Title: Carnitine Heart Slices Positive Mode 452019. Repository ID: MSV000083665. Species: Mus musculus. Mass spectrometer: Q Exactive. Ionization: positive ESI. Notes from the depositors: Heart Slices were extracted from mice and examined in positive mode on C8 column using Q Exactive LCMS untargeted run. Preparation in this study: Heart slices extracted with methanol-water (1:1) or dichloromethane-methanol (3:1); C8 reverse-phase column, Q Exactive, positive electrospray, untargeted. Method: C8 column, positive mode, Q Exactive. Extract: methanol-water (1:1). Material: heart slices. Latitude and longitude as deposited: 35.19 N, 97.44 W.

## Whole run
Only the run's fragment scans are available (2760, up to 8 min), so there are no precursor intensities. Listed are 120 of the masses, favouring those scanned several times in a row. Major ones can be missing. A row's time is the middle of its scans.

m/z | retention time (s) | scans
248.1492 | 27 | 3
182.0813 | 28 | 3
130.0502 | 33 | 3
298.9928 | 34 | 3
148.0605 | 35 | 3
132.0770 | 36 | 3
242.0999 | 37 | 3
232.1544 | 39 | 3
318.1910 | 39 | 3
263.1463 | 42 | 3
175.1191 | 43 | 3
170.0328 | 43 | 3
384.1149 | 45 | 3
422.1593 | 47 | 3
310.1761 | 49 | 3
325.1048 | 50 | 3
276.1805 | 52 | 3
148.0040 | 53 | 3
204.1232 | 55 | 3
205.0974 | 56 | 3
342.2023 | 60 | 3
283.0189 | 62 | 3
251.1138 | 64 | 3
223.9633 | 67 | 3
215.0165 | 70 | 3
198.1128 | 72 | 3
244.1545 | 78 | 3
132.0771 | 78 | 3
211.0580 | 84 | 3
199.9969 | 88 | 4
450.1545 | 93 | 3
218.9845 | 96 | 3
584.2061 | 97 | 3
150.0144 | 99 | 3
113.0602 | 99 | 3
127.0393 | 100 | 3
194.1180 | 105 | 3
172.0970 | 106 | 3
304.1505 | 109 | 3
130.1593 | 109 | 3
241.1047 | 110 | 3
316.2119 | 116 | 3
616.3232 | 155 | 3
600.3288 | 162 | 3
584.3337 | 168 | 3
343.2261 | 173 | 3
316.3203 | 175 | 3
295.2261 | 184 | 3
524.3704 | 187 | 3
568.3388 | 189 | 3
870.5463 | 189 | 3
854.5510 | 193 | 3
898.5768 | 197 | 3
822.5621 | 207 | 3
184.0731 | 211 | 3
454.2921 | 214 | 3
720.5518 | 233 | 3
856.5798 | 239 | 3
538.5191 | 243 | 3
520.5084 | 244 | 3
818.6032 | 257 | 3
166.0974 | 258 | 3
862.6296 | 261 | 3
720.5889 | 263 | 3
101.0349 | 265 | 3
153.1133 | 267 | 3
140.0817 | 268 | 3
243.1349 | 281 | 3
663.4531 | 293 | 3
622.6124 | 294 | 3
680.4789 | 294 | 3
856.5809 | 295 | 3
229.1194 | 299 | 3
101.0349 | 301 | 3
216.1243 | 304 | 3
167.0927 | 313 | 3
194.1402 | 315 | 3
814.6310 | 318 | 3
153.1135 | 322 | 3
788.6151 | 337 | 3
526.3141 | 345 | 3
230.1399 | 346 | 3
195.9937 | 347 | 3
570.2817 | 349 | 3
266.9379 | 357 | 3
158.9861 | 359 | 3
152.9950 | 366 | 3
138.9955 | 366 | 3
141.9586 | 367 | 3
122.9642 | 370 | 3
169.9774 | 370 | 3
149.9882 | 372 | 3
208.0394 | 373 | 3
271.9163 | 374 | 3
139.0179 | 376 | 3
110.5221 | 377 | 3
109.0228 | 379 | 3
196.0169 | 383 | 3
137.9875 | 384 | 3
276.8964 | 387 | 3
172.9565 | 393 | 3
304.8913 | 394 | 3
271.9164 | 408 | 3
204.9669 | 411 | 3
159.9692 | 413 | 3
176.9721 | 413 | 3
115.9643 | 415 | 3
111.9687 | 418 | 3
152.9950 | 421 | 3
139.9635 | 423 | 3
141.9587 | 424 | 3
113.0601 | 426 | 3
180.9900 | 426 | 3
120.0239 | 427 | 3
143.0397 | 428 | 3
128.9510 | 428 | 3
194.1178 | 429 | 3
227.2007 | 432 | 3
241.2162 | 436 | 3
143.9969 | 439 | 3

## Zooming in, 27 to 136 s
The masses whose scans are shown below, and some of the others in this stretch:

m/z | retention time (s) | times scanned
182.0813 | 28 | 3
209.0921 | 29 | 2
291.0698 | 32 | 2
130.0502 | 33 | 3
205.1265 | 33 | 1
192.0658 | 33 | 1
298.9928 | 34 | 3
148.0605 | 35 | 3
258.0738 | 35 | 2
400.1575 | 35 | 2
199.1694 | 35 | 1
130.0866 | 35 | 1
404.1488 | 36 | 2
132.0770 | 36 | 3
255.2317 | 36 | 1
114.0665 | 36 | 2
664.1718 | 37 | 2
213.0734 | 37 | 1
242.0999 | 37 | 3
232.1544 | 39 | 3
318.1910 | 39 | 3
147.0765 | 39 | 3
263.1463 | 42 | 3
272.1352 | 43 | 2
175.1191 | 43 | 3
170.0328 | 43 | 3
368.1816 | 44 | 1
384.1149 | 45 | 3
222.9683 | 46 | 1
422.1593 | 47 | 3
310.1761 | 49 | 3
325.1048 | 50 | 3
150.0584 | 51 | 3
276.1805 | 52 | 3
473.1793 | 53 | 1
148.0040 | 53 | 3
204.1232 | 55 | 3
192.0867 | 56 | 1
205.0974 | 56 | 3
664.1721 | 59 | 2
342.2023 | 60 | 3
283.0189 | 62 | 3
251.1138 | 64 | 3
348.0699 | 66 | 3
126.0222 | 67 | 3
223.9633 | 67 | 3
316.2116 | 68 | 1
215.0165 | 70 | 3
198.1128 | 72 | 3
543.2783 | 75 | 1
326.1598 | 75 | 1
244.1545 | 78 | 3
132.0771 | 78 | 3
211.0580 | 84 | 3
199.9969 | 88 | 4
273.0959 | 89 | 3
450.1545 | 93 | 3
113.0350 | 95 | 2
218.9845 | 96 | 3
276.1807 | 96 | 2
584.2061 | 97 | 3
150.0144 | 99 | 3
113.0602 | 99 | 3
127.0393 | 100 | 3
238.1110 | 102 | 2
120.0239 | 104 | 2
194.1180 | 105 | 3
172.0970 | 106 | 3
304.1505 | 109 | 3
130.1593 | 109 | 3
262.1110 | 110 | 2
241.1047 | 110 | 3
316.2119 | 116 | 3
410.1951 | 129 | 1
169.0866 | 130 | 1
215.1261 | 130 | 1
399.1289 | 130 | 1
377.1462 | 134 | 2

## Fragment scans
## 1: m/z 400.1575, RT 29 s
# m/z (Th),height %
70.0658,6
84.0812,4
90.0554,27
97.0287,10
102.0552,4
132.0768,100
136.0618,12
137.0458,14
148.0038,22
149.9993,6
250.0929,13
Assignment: By mass alone: 97.0287 C5H5O2+, 90.0554 C3H8NO2+, 70.0658 C4H8N+. No confident formula. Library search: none.

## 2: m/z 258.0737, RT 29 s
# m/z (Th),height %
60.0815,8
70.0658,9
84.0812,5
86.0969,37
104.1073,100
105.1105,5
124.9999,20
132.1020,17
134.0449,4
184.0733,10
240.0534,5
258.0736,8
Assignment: Tentatively pantothenic acid, CC(C)(CO)C(O)C(=O)NCCC(=O)O (C9H17NO5, [M+K]+). Another ion of the same compound would help confirm this. (p = 0.50).
Peak assignments:
- 60.0815: C3H10N+
- 70.0658: C4H8N+
- 84.0812: C5H10N+
- 86.0969: C5H12N+
- 104.1073: C5H14NO+
- 124.9999: C4H6KO2+
- 132.1020: C6H14NO2+
- 134.0449: C4H8NO4+
- 258.0736: C9H17KNO5+ (precursor)

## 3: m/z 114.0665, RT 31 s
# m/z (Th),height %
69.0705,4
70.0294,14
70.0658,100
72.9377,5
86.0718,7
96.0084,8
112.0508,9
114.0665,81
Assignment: C4H8N3O+; most likely C4H7N3O as [M+H]+. No structure assigned.

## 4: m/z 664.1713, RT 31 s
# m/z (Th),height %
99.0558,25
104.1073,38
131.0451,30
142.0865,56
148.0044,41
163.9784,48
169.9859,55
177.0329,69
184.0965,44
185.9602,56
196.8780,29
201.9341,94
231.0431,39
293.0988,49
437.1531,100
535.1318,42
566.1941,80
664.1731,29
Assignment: Neutral losses: C5H7NO3 to 535.1318. By mass alone: 104.1073 C5H14NO+, 99.0558 C4H7N2O+. Commonly read as 104.1073 (choline), though other structures fit. No confident formula. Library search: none.

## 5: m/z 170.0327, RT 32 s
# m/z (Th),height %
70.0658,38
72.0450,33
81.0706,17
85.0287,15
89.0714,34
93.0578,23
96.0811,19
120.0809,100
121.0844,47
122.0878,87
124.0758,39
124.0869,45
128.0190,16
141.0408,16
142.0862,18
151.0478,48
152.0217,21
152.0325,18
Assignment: Tentative composition C4H9KN3O2+. Another ion of the same compound would help confirm this. Much of the strong signal is not assigned to this ion.

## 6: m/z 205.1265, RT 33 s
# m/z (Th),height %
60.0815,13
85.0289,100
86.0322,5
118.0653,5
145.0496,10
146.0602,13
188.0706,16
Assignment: The ion is C9H18NO4+. The selected precursor is its M+1 isotope peak. (p = 0.92)

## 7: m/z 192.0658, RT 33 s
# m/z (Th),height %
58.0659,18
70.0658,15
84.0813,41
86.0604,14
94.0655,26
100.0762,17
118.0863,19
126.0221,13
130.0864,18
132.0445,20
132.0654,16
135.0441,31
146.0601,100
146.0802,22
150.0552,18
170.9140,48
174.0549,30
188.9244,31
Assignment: Tentative composition C10H10NO3+. (p = 0.73).
Peak assignments:
- 94.0655: C6H8N+ (loss of C4H2O3)
- 132.0445: C8H6NO+ (loss of C2H4O2)
- 135.0441: C8H7O2+ (loss of C2H3NO)
- 146.0601: C9H8NO+ (loss of CH2O2)
- 150.0552: C8H8NO2+ (loss of C2H2O)
- 174.0549: C10H8NO2+ (loss of H2O)
Chance of each structure for C10H9NO3 [M+H]+:
- 4-anilino-4-oxobut-2-enoic acid, O=C(O)C=CC(=O)Nc1ccccc1 0.42
- something else 0.58

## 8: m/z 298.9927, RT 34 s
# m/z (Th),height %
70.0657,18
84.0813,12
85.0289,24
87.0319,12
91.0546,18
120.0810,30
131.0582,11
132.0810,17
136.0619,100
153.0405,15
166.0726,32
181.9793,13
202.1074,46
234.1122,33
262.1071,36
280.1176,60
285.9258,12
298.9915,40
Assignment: By mass alone: 91.0546 C7H7+, 85.0289 C4H5O2+, 84.0813 C5H10N+, 70.0657 C4H8N+. Commonly read as 91.0546 (benzyl or tropylium), 70.0657 (proline immonium), though other structures fit. No confident formula. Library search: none.

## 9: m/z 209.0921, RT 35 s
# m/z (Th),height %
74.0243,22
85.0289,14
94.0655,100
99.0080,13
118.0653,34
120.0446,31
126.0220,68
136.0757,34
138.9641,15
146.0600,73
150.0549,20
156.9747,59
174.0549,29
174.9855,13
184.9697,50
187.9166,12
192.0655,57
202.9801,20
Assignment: [M+H]+ of C10H12N2O3: Kynurenine, Nc1ccccc1C(=O)CC(N)C(=O)O. (p = 0.95).
Peak assignments:
- 74.0243: C2H4NO2+
- 85.0289: C4H5O2+
- 94.0655: C6H8N+ (piece *c1ccccc1N)
- 99.0080: C4H3O3+
- 118.0653: C8H8N+ (loss of C2H5NO3)
- 120.0446: C7H6NO+ (piece *C(=O)c1ccccc1N)
- 136.0757: C8H10NO+ (piece *CC(=O)c1ccccc1N)
- 146.0600: C9H8NO+ (loss of CH5NO2)
- 150.0549: C8H8NO2+ (loss of C2H5NO)
- 174.0549: C10H8NO2+ (loss of H2O + NH3)
- 192.0655: C10H10NO3+ (loss of NH3)
Chance of each structure for C10H12N2O3 [M+H]+:
- Kynurenine, Nc1ccccc1C(=O)CC(N)C(=O)O 0.95
- something else 0.05

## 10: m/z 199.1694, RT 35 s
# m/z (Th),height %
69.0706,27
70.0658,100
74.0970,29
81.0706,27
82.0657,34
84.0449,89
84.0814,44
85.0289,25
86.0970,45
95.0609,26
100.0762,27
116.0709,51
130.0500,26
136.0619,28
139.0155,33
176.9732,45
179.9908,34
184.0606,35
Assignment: By mass alone: 85.0289 C4H5O2+, 81.0706 C6H9+, 69.0706 C5H9+. No confident formula. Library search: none.

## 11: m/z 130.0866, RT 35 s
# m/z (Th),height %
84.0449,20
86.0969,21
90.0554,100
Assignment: C6H12NO2+; most likely C6H11NO2 as [M+H]+. No structure assigned. (p = 0.87). Class: Carboxylic acids and derivatives.
Peak assignments:
- 84.0449: C4H6NO+ (loss of C2H6O)
- 86.0969: C5H12N+ (loss of CO2)
- 90.0554: C3H8NO2+ (loss of C3H4)
Chance of each structure for C6H11NO2 [M+H]+:
- 2-(prop-1-en-2-ylamino)propanoic acid, C=C(C)NC(C)C(=O)O 0.17
- something else 0.83

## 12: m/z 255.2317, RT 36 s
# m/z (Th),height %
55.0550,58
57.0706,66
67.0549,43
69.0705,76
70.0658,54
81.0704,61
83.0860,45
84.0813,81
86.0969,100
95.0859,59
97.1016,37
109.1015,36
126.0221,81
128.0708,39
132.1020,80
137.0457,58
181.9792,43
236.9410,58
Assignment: By mass alone: 109.1015 C8H13+, 97.1016 C7H13+, 95.0859 C7H11+, 83.0860 C6H11+, 81.0704 C6H9+, 69.0705 C5H9+, 67.0549 C5H7+, 57.0706 C4H9+, 55.0550 C4H7+. No confident formula. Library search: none.

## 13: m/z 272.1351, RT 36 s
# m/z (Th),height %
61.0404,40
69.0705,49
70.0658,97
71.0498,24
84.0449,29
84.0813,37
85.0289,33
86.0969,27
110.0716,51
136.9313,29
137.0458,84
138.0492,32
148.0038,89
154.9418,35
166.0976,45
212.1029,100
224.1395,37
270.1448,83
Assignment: By mass alone: 166.0976 C8H12N3O+, 110.0716 C5H8N3+, 71.0498 C4H7O+, 70.0658 C4H8N+, 69.0705 C5H9+. Commonly read as 110.0716 (histidine immonium), 70.0658 (proline immonium), though other structures fit. No confident formula. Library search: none.

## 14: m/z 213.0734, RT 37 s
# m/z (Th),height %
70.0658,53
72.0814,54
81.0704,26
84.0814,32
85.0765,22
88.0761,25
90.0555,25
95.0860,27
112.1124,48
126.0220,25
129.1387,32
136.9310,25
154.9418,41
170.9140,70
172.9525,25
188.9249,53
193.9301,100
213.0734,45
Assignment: By mass alone: 90.0555 C3H8NO2+, 81.0704 C6H9+, 70.0658 C4H8N+. Commonly read as 70.0658 (proline immonium), though other structures fit. No confident formula. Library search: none.

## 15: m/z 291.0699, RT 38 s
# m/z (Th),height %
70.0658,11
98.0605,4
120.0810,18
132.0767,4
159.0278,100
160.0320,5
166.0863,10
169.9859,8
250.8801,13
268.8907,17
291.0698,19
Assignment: [M+Na]+ of C10H12N4O5, probably Inosine, O=c1nc[nH]c2c1ncn2C1OC(CO)C(O)C1O. (p = 0.80). Class: Purine nucleosides.
Peak assignments:
- 70.0658: C4H8N+
- 98.0605: C5H8NO+
- 120.0810: C8H10N+
- 132.0767: C4H10N3O2+
- 159.0278: C5H4N4NaO+
- 166.0863: C9H12NO2+
- 291.0698: C10H12N4NaO5+ (precursor)
Chance of each structure for C10H12N4O5 [M+Na]+:
- Inosine, O=c1nc[nH]c2c1ncn2C1OC(CO)C(O)C1O 0.80
- something else 0.20

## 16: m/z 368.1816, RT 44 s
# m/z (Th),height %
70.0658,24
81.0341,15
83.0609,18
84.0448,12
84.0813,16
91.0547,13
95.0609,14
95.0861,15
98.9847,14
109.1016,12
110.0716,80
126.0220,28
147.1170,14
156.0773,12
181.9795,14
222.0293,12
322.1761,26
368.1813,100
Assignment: Tentative formulas, best first: C17H26N3O6+ 0.71. If right, neutral C17H25N3O6, [M+H]+. Assuming C17H26N3O6+: assigned product ions: 322.1761 C16H24N3O4+, 156.0773 C6H10N3O2+, 147.1170 C11H15+, 110.0716 C5H8N3+, 109.1016 C8H13+, 95.0861 C7H11+, 95.0609 C5H7N2+, 91.0547 C7H7+, 84.0813 C5H10N+, 84.0448 C4H6NO+, 83.0609 C4H7N2+, 81.0341 C5H5O+, 70.0658 C4H8N+. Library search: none.

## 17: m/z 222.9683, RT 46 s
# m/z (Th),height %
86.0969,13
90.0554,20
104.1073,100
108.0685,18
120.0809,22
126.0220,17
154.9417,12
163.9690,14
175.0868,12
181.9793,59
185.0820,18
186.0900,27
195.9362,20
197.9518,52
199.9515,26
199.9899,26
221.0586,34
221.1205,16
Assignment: No confident formula. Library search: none.

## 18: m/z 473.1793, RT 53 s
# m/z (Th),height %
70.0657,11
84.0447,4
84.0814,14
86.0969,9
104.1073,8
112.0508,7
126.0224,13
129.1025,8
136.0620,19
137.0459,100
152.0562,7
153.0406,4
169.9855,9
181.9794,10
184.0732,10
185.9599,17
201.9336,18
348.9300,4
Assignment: By mass alone: 112.0508 C4H6N3O+, 104.1073 C5H14NO+, 86.0969 C5H12N+, 84.0814 C5H10N+, 70.0657 C4H8N+. No confident formula. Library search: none.

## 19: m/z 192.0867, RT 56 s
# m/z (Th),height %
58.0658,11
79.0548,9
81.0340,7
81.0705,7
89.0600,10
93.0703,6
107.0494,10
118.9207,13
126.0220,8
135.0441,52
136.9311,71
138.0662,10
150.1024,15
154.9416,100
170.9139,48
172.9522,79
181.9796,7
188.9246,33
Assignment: By mass alone: 138.0662 C6H8N3O+, 89.0600 C4H9O2+, 58.0658 C3H8N+. No confident formula. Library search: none.

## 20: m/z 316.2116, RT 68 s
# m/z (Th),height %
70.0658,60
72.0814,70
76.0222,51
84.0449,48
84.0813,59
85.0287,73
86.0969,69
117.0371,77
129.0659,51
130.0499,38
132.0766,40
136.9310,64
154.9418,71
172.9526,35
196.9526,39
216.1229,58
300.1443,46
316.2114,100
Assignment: Lipid: CAR 9:1;O (C16H29NO5, [M+H]+). Only the carbons, unsaturation and extra oxygens of the chain are known.
Peak assignments:
- 70.0658: C4H8N+
- 72.0814: C4H10N+
- 84.0449: C4H6NO+
- 84.0813: C5H10N+
- 85.0287: C4H5O2+
- 86.0969: C5H12N+
- 130.0499: C5H8NO3+
- 216.1229: C10H18NO4+
- 316.2114: C16H30NO5+ (precursor)

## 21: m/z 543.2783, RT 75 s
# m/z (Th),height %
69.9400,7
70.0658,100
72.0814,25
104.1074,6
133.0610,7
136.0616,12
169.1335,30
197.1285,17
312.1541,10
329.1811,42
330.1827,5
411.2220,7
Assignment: C23H39N6O9+; most likely C23H38N6O9 as [M+H]+. No structure assigned. (p = 0.97). Class: Polypeptides.
Peak assignments:
- 70.0658: C4H8N+
- 72.0814: C4H10N+
- 104.1074: C5H14NO+
- 133.0610: C4H9N2O3+
- 169.1335: C9H17N2O+
- 197.1285: C10H17N2O2+
- 329.1811: C13H29O9+
- 411.2220: C14H31N6O8+
Chance of each structure for C23H38N6O9 [M+H]+:
- CC(C)C(N)C(=O)NC(CC(=O)O)C(=O)N1CCCC1C(=O)NC(C(=O)NC(CC(N)=O)C(=O)O)C(C)C (in silico) 0.20
- something else 0.80

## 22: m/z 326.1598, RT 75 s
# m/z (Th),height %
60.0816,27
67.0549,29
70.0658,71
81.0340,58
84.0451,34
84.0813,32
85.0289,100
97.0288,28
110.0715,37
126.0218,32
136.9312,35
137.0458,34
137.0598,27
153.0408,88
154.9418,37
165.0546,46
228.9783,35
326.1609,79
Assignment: By mass alone: 110.0715 C5H8N3+, 97.0288 C5H5O2+, 85.0289 C4H5O2+, 84.0813 C5H10N+, 84.0451 C4H6NO+, 81.0340 C5H5O+, 70.0658 C4H8N+, 67.0549 C5H7+, 60.0816 C3H10N+. Commonly read as 110.0715 (histidine immonium), 85.0289 (the acylcarnitine marker), 84.0813 (lysine or pipecolate immonium), though other structures fit. No confident formula. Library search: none.

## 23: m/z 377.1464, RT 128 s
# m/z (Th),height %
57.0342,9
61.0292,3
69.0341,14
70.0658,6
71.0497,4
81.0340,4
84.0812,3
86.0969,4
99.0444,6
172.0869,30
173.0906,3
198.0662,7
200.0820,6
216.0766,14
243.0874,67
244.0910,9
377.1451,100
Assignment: C17H20N4O6, seen as [M+H]+. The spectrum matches Riboflavin, Cc1cc2nc3c(=O)[nH]c(=O)nc-3n(CC(O)C(O)C(O)CO)c2cc1C (MSI level 2). (Organoheterocyclic compounds > Pteridines and derivatives).
Peak assignments:
- 57.0342: C3H5O+
- 61.0292: C2H5O2+
- 69.0341: C4H5O+
- 71.0497: C4H7O+
- 81.0340: C5H5O+
- 99.0444: C5H7O2+
- 172.0869: C10H10N3+
- 198.0662: C11H8N3O+
- 200.0820: C11H10N3O+
- 216.0766: C11H10N3O2+
- 377.1451: C17H21N4O6+ (precursor)

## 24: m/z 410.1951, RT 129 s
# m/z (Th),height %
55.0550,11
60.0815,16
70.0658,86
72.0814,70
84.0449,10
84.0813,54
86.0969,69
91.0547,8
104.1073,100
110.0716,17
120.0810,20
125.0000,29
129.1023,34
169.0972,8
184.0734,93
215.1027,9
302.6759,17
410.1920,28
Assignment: By mass alone: 120.0810 C8H10N+, 110.0716 C5H8N3+, 104.1073 C5H14NO+, 91.0547 C7H7+, 86.0969 C5H12N+, 84.0813 C5H10N+, 84.0449 C4H6NO+, 72.0814 C4H10N+, 70.0658 C4H8N+, 60.0815 C3H10N+, 55.0550 C4H7+. Commonly read as 120.0810 (phenylalanine immonium), 110.0716 (histidine immonium), 104.1073 (choline), though other structures fit. No confident formula. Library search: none.

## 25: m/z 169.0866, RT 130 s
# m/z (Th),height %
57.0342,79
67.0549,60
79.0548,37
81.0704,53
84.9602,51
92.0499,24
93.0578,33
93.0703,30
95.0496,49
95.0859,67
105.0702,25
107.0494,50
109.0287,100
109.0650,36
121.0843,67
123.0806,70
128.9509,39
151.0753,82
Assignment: Neutral losses: CH4S to 121.0843, C2H4O2 to 109.0650, CH2O2 + H2O to 105.0702, C2H2O3 to 95.0859. By mass alone: 109.0650 C7H9O+, 109.0287 C6H5O2+, 107.0494 C7H7O+, 105.0702 C8H9+, 95.0859 C7H11+, 95.0496 C6H7O+, 93.0703 C7H9+, 92.0499 C6H6N+, 81.0704 C6H9+, 79.0548 C6H7+, 67.0549 C5H7+, 57.0342 C3H5O+. No confident formula. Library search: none.

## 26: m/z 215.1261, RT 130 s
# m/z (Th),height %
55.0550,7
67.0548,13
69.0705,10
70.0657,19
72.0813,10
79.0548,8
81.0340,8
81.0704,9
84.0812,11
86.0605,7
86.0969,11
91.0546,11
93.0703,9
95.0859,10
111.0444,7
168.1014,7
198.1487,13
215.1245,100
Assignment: By mass alone: 86.0969 C5H12N+, 84.0812 C5H10N+, 72.0813 C4H10N+, 70.0657 C4H8N+. Commonly read as 86.0969 (leucine or isoleucine immonium), 84.0812 (lysine or pipecolate immonium), 70.0657 (proline immonium), though other structures fit. No confident formula. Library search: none.

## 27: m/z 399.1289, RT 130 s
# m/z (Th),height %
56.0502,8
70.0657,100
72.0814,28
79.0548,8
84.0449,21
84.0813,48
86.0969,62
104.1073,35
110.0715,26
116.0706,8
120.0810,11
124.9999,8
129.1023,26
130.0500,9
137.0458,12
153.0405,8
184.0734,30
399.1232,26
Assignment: Appears at about the same time as scan 23, and the two masses fit one molecule, C17H20N4O6, as [M+H]+ there and [M+Na]+ here. Without that clue: By mass alone: 130.0500 C5H8NO3+, 120.0810 C8H10N+, 116.0706 C5H10NO2+, 110.0715 C5H8N3+, 104.1073 C5H14NO+, 86.0969 C5H12N+, 84.0813 C5H10N+, 84.0449 C4H6NO+, 79.0548 C6H7+, 72.0814 C4H10N+, 70.0657 C4H8N+, 56.0502 C3H6N+. Commonly read as 110.0715 (histidine immonium), 104.1073 (choline), 84.0813 (lysine or pipecolate immonium), though other structures fit. Tentative formulas, best first: C19H19N4O6+ 0.37. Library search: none.

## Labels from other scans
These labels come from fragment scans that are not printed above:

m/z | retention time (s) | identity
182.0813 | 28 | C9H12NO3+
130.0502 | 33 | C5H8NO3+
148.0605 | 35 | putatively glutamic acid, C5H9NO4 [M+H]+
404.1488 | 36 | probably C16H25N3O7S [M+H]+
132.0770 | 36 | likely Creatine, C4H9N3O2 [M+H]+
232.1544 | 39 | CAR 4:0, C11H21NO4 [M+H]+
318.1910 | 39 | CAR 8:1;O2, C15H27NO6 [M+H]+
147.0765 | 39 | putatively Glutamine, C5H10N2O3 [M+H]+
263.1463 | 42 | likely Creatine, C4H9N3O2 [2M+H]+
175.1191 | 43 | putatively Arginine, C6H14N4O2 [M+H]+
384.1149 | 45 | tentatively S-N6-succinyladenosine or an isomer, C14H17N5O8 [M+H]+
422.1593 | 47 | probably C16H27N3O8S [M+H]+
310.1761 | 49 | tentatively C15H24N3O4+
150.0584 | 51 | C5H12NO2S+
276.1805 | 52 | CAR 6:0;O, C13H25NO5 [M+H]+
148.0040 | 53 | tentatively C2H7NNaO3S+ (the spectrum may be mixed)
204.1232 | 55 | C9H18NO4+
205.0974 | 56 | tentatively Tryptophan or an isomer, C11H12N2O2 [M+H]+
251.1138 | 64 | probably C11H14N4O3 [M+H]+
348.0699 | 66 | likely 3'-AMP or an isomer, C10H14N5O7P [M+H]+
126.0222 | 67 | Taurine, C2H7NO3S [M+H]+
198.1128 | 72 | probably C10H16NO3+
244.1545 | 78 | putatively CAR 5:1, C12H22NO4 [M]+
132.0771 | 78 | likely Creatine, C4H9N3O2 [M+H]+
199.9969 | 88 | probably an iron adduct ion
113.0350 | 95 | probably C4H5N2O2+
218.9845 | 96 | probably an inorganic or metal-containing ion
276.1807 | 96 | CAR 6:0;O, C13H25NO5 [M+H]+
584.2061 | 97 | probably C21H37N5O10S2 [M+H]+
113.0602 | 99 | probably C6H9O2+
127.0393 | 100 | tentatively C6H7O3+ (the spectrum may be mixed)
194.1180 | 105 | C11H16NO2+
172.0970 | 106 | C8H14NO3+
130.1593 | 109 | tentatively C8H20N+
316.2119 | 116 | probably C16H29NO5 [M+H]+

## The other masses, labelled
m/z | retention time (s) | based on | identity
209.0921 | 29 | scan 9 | Kynurenine, C10H12N2O3 [M+H]+
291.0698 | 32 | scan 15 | likely Inosine, C10H12N4O5 [M+Na]+
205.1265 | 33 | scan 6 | perhaps an isotope peak of C9H18NO4+
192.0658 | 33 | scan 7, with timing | probably [M+H-NH3]+ of the molecule that gives 209.0921 (Kynurenine)
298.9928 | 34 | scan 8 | unknown
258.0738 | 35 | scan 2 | tentatively pantothenic acid, C9H17NO5 [M+K]+
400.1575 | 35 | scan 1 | unknown
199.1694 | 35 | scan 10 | unknown
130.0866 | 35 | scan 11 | probably C6H11NO2 [M+H]+
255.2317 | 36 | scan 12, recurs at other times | unknown (perhaps background, or a peak's tail)
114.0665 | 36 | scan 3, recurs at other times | probably C4H7N3O [M+H]+ (perhaps background, or a peak's tail)
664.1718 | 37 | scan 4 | unknown
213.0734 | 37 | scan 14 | unknown
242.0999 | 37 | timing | probably [M+Na]+ of the molecule that gives 258.0738 (tentatively pantothenic acid)
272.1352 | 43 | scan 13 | unknown
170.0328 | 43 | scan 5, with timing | probably [M+K]+ of the molecule that gives 263.1463 (likely Creatine)
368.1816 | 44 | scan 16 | unknown
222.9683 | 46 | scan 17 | unknown
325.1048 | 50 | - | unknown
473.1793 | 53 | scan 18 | unknown
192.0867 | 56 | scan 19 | unknown
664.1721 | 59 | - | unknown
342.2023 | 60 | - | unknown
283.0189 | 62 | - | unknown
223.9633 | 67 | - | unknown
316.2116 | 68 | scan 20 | CAR 9:1;O, C16H29NO5 [M+H]+
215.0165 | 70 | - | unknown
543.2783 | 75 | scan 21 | probably C23H38N6O9 [M+H]+
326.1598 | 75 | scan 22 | unknown
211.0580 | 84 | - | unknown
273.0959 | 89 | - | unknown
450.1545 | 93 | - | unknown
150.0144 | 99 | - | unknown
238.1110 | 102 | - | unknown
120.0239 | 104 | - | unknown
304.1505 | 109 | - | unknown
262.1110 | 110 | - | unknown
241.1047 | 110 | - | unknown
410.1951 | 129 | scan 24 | unknown
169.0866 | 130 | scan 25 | unknown
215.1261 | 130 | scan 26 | unknown
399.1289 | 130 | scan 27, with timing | probably [M+Na]+ of the molecule that gives 377.1462 (putatively Riboflavin)
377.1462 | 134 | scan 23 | putatively Riboflavin, C17H20N4O6 [M+H]+

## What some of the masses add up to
- At 29 s, 2 masses probably come from one molecule, Kynurenine (C10H12N2O3): 209.0921 [M+H]+ and 192.0658 [M+H-NH3]+.
- At 35 s, 2 masses probably come from one molecule, tentatively pantothenic acid (C9H17NO5): 258.0738 [M+K]+ and 242.0999 [M+Na]+.
- At 42 s, 2 masses probably come from one molecule, likely Creatine (C4H9N3O2): 263.1463 [2M+H]+ and 170.0328 [M+K]+.
- At 134 s, 2 masses probably come from one molecule, putatively Riboflavin (C17H20N4O6): 377.1462 [M+H]+ and 399.1289 [M+Na]+.